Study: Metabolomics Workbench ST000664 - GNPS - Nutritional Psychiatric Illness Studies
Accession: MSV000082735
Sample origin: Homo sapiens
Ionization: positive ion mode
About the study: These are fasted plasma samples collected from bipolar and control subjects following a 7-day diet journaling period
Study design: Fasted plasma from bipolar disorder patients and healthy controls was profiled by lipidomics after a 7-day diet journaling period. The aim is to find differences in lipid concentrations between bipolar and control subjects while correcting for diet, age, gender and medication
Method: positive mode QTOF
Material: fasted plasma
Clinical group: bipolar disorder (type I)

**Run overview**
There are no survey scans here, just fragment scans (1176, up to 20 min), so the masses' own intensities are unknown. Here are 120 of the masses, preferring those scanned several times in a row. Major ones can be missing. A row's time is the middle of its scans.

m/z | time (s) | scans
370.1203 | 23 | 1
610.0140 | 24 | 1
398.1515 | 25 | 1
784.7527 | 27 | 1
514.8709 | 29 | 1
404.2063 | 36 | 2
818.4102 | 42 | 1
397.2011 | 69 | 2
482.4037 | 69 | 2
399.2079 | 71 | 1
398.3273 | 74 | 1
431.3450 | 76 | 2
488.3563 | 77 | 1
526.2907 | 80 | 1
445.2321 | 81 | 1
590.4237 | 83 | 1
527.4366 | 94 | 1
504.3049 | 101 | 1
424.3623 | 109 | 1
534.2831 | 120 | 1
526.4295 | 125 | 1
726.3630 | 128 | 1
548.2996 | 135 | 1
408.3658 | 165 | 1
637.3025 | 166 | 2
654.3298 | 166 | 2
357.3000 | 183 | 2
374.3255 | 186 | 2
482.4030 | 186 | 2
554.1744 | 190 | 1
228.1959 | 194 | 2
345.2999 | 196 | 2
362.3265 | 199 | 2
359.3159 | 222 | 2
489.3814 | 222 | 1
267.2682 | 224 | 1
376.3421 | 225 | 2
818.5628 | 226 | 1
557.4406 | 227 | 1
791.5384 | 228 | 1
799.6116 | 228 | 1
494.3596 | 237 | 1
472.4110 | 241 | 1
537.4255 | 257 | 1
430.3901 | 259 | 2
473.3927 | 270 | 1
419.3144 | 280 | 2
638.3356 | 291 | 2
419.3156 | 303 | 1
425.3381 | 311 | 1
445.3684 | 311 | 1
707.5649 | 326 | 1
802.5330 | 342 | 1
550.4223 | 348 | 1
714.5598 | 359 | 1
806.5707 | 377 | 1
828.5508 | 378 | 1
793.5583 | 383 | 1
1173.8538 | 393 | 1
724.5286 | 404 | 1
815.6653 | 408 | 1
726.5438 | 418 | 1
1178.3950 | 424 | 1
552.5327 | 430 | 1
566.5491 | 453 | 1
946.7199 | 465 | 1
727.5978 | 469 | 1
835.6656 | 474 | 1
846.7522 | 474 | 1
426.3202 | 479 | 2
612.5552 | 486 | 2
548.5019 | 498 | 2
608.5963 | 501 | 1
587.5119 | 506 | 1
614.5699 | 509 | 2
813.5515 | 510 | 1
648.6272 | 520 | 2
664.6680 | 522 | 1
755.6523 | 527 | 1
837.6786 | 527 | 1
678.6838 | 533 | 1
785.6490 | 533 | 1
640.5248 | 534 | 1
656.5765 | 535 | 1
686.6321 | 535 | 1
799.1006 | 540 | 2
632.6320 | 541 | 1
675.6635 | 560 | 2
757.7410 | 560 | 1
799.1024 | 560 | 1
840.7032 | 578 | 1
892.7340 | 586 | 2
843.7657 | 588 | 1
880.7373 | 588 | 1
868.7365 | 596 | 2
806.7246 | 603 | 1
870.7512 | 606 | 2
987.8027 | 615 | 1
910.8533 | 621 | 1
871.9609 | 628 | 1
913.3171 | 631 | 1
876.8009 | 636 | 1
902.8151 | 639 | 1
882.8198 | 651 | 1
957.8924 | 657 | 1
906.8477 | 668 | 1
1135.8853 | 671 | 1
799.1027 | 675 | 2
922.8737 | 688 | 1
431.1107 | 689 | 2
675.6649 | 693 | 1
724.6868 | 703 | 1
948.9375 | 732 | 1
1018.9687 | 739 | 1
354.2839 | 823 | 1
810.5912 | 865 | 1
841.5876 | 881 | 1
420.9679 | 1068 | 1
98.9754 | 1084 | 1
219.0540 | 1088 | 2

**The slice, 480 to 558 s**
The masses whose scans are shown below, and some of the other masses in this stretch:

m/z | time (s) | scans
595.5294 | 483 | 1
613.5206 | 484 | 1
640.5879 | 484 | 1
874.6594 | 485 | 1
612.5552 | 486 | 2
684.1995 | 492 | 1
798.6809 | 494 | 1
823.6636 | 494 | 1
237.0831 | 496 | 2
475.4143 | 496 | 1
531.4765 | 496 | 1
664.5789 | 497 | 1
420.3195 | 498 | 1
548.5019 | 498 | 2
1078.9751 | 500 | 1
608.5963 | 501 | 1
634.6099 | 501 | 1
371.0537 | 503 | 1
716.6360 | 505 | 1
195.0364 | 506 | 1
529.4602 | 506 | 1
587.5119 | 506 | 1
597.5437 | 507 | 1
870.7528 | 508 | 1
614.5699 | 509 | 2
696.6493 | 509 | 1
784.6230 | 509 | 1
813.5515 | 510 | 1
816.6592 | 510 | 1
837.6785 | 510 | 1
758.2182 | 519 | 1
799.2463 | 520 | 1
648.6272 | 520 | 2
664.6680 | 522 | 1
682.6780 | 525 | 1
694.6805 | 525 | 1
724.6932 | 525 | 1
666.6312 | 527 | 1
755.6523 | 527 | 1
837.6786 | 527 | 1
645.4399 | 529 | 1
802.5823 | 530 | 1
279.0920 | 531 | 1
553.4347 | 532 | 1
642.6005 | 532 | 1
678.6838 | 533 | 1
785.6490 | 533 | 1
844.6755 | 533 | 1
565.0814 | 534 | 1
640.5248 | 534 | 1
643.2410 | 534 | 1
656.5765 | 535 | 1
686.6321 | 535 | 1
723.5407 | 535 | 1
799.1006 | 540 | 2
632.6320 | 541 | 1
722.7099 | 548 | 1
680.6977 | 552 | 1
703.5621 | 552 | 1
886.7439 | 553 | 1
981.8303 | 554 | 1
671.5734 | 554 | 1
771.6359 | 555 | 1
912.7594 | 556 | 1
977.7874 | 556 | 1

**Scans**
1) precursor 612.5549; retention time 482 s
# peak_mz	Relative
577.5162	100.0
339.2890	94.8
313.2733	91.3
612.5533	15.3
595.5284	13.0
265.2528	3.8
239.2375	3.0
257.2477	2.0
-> diacylglycerol; DG 16:0_18:1; C37H70O5; [M+NH4]+.
Peak formulas, by exact mass:
- m/z 313.2733 C19H37O3+
- m/z 339.2890 C21H39O3+
- m/z 577.5162 C37H69O4+ (loss of H2O + NH3)
- m/z 595.5284 C37H71O5+ (loss of NH3)
- m/z 612.5533 C37H74NO5+ precursor

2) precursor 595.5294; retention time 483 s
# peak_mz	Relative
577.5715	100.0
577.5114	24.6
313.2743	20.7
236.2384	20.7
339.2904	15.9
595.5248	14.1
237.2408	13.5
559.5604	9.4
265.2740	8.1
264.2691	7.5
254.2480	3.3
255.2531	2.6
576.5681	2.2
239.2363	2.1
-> Comes out with scan 1, and together they fit one molecule, C37H70O5, as [M+NH4]+ there and [M+H]+ here. So this ion is probably C37H71O5+.

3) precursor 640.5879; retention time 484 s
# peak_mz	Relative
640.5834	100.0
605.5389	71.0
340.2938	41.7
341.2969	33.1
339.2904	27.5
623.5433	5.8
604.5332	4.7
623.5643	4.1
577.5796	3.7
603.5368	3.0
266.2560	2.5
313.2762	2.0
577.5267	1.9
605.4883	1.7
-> Ion formula C39H78NO5+; adduct and structure open.

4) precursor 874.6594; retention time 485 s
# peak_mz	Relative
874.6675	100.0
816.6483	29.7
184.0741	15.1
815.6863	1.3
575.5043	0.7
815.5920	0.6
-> Best ion formula, uncertain: C52H93NO7P+.

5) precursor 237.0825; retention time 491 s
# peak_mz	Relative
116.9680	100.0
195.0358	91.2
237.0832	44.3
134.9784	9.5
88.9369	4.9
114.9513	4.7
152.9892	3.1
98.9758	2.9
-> Likely inorganic or metal-containing ion. (p = 0.93)

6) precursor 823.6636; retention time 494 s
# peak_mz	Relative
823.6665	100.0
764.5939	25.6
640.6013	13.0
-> [M+Na]+ of SM 41:1;O2, C46H93N2O6P. (p = 0.95).
Peak formulas, by exact mass:
- m/z 764.5939 C43H84NNaO6P+ (loss of C3H9N)
- m/z 823.6665 C46H93N2NaO6P+ precursor

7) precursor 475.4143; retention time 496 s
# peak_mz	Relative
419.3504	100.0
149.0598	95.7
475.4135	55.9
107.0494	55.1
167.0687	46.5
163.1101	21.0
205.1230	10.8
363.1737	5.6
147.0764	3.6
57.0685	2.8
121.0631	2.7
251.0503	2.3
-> [M+H]+ of C31H54O3; a weak lead is octadecyl 3-(3-tert-butyl-4-hydroxyphenyl)propanoate, CCCCCCCCCCCCCCCCCCOC(=O)CCc1ccc(O)c(C(C)(C)C)c1 or something close to it. (p = 0.58). Likely class: Fatty Acyls.
Peak formulas, by exact mass:
- m/z 107.0494 C7H7O+
- m/z 149.0598 C9H9O2+
- m/z 205.1230 C13H17O2+
- m/z 419.3504 C27H47O3+ (loss of C4H8)
- m/z 475.4135 C31H55O3+ precursor

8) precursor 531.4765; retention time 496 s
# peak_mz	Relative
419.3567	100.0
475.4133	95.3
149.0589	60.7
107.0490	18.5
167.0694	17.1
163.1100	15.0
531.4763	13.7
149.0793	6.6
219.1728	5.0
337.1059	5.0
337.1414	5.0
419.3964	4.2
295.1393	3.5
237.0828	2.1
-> Best ion formula, uncertain: C35H63O3+. A better scan would help confirm this. (p = 0.78).
Peak formulas, by exact mass:
- m/z 107.0490 C7H7O+
- m/z 149.0589 C9H9O2+
- m/z 167.0694 C9H11O3+
- m/z 475.4133 C31H55O3+ (loss of C4H8)
- m/z 531.4763 C35H63O3+ precursor

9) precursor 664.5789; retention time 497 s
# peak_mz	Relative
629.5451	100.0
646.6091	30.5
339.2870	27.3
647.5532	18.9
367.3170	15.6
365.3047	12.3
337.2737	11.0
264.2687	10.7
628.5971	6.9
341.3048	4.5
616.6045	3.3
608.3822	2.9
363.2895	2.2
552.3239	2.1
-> Best ion formula, uncertain: C39H79NNaO5+. This ion alone may not settle the call. (p = 0.57).
Peak formulas, by exact mass:
- m/z 264.2687 C18H34N+
- m/z 339.2870 C19H40NaO3+
- m/z 341.3048 C21H41O3+
- m/z 367.3170 C21H44NaO3+

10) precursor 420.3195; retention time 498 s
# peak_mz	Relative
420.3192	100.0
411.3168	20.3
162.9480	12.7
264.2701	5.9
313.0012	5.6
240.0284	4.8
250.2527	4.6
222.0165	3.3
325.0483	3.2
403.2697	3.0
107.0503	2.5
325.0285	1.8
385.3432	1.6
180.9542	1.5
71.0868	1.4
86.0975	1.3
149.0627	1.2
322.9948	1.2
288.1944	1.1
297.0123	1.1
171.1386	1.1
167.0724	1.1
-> Fragments with one fitting formula: 107.0503 C7H7O+, 86.0975 C5H12N+, 71.0868 C5H11+. No formula scored well. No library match.

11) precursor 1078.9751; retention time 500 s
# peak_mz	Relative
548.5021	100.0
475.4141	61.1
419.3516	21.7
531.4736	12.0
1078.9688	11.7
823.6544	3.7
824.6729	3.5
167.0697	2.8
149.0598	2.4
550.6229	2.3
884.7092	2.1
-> Ion formula C70H128NO6+; adduct and structure open. This ion alone may not settle the call. Much of the strong signal is not assigned to this ion.

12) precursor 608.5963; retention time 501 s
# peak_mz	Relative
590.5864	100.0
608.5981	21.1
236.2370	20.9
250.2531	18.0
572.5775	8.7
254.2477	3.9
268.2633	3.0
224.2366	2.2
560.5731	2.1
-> A weak lead: Cer 39:1;O2, C39H77NO3, [M+H]+. (p = 0.62).
Peak formulas, by exact mass:
- m/z 236.2370 C16H30N+
- m/z 250.2531 C17H32N+
- m/z 572.5775 C39H74NO+ (loss of 2 H2O)
- m/z 590.5864 C39H76NO2+ (loss of H2O)
- m/z 608.5981 C39H78NO3+ precursor

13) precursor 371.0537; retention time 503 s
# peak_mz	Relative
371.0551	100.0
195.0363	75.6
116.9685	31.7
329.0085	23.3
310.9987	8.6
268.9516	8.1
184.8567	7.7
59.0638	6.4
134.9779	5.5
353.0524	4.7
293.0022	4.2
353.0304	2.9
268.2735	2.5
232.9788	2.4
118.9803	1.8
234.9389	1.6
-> Likely metal adduct ion. (p = 0.78)

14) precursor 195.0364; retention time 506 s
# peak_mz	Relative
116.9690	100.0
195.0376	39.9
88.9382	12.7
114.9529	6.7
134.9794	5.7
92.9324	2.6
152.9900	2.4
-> Likely inorganic or metal-containing ion. (p = 0.80)

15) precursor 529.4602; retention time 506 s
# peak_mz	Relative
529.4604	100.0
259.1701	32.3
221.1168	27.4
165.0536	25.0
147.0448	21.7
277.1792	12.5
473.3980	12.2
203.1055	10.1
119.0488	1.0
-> [M+H]+ of C35H60O3; a weak lead is CCCCCCCCCCCCCCCCCCOC(=O)C=Cc1cc(C(C)(C)C)c(O)c(C(C)(C)C)c1 or something close to it. (p = 0.69).
Peak formulas, by exact mass:
- m/z 147.0448 C9H7O2+
- m/z 165.0536 C9H9O3+
- m/z 203.1055 C13H15O2+
- m/z 221.1168 C13H17O3+
- m/z 259.1701 C17H23O2+
- m/z 277.1792 C17H25O3+
- m/z 473.3980 C31H53O3+ (loss of C4H8)
- m/z 529.4604 C35H61O3+ precursor

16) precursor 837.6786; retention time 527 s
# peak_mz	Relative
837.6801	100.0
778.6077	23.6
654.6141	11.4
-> Probably SM 42:1;O2, C47H95N2O6P, as [M+Na]+. (p = 0.83).
Peak formulas, by exact mass:
- m/z 778.6077 C44H86NNaO6P+ (loss of C3H9N)
- m/z 837.6801 C47H95N2NaO6P+ precursor

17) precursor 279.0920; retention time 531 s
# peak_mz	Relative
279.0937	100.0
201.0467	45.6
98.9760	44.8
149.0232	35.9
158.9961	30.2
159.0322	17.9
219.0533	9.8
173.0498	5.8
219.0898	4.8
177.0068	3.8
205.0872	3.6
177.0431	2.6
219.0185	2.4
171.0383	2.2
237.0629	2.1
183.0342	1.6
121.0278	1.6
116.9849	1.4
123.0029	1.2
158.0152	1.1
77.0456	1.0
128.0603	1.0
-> [M+H]+ of C18H15OP: Triphenylphosphine oxide, O=P(c1ccccc1)(c1ccccc1)c1ccccc1, or an isomer much like it.

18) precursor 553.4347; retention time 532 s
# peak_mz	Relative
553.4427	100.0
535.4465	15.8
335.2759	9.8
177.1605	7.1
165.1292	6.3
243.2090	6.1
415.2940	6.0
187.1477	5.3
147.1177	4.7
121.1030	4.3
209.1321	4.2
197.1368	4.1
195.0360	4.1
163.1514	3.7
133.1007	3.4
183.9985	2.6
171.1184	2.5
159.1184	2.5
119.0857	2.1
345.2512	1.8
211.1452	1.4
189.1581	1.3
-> Best ion formula, uncertain: C40H57O+. A better scan would help confirm this.

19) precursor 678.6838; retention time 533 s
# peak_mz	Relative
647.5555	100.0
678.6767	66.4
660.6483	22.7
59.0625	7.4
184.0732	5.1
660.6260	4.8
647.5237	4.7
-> Likely inorganic or metal-containing ion. (p = 0.80)

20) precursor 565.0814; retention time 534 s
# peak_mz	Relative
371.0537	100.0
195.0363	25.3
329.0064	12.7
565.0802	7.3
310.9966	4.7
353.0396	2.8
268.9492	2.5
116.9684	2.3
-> Ranked ion formulas (unconfirmed): C16H27N2O16P2+, score 0.11. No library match.

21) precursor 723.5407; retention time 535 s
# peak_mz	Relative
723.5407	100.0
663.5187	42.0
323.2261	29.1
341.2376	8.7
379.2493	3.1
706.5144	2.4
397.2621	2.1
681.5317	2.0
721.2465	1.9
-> Losses from the precursor: C2H4O2 to 663.5187. Ranked ion formulas (unconfirmed): C43H71N4O5+, score 0.18. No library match.

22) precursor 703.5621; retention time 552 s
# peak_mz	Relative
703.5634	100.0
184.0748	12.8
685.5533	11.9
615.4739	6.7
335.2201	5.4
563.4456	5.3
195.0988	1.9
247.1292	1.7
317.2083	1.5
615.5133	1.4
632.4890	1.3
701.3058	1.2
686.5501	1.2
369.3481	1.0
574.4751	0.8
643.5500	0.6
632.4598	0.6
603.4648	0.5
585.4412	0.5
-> Losses from the precursor: H2O to 685.5533. Ranked ion formulas (unconfirmed): C42H75N2O6+, score 0.23. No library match.

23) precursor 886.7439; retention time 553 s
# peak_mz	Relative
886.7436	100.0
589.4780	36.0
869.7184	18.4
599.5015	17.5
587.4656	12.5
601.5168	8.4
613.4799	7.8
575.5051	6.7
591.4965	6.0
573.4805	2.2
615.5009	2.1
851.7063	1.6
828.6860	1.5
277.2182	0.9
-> Ion formula C55H100NO7+; adduct and structure open. (p = 0.98). Likely class: Glycerolipids.
Peak formulas, by exact mass:
- m/z 575.5051 C37H67O4+
- m/z 587.4656 C37H63O5+
- m/z 591.4965 C37H67O5+
- m/z 599.5015 C39H67O4+
- m/z 601.5168 C39H69O4+
- m/z 613.4799 C39H65O5+
- m/z 615.5009 C39H67O5+
- m/z 869.7184 C55H97O7+ (loss of NH3)
- m/z 886.7436 C55H100NO7+ precursor

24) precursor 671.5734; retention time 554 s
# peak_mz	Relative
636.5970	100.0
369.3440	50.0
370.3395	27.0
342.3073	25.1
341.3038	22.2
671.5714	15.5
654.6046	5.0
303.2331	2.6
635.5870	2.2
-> Best ion formula, uncertain: C47H75O2+. A better scan would help confirm this. Much of the strong signal is not assigned to this ion.

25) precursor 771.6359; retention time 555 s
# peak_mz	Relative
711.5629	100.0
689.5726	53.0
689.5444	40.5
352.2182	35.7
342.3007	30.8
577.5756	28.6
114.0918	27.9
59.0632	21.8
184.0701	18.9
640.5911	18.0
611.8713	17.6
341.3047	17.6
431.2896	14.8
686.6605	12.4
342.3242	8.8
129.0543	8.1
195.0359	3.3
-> Best ion formula, uncertain: C51H83N2O3+. This ion alone may not settle the call. (p = 0.52).
Peak formulas, by exact mass:
- m/z 114.0918 C6H12NO+
- m/z 129.0543 C6H9O3+
- m/z 341.3047 C21H41O3+
- m/z 342.3007 C20H40NO3+
- m/z 352.2182 C27H28+•
- m/z 711.5629 C48H73NO3+•

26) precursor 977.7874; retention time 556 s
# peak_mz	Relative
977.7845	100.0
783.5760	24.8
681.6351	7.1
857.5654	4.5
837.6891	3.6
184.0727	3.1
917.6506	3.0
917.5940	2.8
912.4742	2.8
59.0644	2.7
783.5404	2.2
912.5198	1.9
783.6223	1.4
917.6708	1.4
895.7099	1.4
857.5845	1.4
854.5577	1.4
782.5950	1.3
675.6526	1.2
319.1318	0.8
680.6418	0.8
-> Best ion formula, uncertain: C61H105N2O7+. This ion alone may not settle the call.

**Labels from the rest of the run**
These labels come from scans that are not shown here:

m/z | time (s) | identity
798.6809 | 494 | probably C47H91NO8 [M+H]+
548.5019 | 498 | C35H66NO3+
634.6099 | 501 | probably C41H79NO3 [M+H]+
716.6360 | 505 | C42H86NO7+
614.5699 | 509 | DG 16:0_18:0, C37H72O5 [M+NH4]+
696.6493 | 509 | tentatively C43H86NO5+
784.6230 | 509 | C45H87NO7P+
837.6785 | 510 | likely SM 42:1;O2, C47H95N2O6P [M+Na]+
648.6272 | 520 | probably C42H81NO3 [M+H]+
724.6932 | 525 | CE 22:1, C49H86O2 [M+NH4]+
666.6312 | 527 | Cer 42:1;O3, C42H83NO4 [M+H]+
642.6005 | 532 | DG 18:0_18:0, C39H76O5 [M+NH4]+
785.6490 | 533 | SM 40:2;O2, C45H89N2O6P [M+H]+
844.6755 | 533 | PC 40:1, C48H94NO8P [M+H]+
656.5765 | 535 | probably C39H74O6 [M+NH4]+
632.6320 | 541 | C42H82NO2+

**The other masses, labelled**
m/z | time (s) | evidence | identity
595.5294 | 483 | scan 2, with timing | probably [M+H]+ of the molecule that gives 612.5552 (DG 16:0_18:1)
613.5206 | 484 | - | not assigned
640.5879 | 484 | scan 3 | probably C39H78NO5+
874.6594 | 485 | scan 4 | tentatively C52H93NO7P+
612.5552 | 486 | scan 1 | DG 16:0_18:1, C37H70O5 [M+NH4]+
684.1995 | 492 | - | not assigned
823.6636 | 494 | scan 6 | SM 41:1;O2, C46H93N2O6P [M+Na]+
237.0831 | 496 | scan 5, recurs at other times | probably an inorganic or metal-containing ion (perhaps background, or a peak's tail)
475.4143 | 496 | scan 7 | tentatively octadecyl 3-(3-tert-butyl-4-hydroxyphenyl)propanoate or an isomer, C31H54O3 [M+H]+, usually a lab contaminant
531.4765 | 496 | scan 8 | tentatively C35H63O3+
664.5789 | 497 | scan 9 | tentatively C39H79NNaO5+
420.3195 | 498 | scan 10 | not assigned
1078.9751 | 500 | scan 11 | probably C70H128NO6+ (the spectrum may be mixed)
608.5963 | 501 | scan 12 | tentatively Cer 39:1;O2, C39H77NO3 [M+H]+
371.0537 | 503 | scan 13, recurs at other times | probably a metal adduct ion (perhaps background, or a peak's tail)
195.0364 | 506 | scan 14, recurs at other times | probably an inorganic or metal-containing ion (perhaps background, or a peak's tail)
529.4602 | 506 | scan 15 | tentatively CCCCCCCCCCCCCCCCCCOC(=O)C=Cc1cc(C(C)(C)C)c(O)c(C(C)(C)C)c1 or an isomer, C35H60O3 [M+H]+, usually a lab contaminant
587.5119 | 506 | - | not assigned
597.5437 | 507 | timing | probably [M+H]+ of the molecule that gives 614.5699 (DG 16:0_18:0)
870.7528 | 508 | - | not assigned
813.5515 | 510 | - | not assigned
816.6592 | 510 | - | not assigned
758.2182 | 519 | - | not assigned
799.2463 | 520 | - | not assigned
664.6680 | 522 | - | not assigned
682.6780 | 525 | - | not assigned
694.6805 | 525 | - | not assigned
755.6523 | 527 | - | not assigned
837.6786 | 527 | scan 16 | likely SM 42:1;O2, C47H95N2O6P [M+Na]+
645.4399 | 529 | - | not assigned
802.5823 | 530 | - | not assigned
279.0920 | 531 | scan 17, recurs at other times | likely Triphenylphosphine oxide or an isomer, C18H15OP [M+H]+, usually a lab contaminant (perhaps background, or a peak's tail)
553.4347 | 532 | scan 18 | tentatively C40H57O+
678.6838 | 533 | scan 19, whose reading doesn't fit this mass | not assigned
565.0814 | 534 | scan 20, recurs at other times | not assigned (perhaps background, or a peak's tail)
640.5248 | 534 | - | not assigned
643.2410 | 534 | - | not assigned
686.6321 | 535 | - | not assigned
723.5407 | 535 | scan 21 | not assigned
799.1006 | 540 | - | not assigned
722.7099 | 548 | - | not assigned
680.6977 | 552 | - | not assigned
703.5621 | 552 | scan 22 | not assigned
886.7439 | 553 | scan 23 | C55H100NO7+
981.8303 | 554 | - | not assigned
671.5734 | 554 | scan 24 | tentatively C47H75O2+ (the spectrum may be mixed)
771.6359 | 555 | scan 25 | tentatively C51H83N2O3+
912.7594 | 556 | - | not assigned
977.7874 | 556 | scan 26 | tentatively C61H105N2O7+

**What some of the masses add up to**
- At 486 s, 2 masses probably come from one molecule, DG 16:0_18:1 (C37H70O5): 612.5552 [M+NH4]+ and 595.5294 [M+H]+.
- At 509 s, 2 masses probably come from one molecule, DG 16:0_18:0 (C37H72O5): 614.5699 [M+NH4]+ and 597.5437 [M+H]+.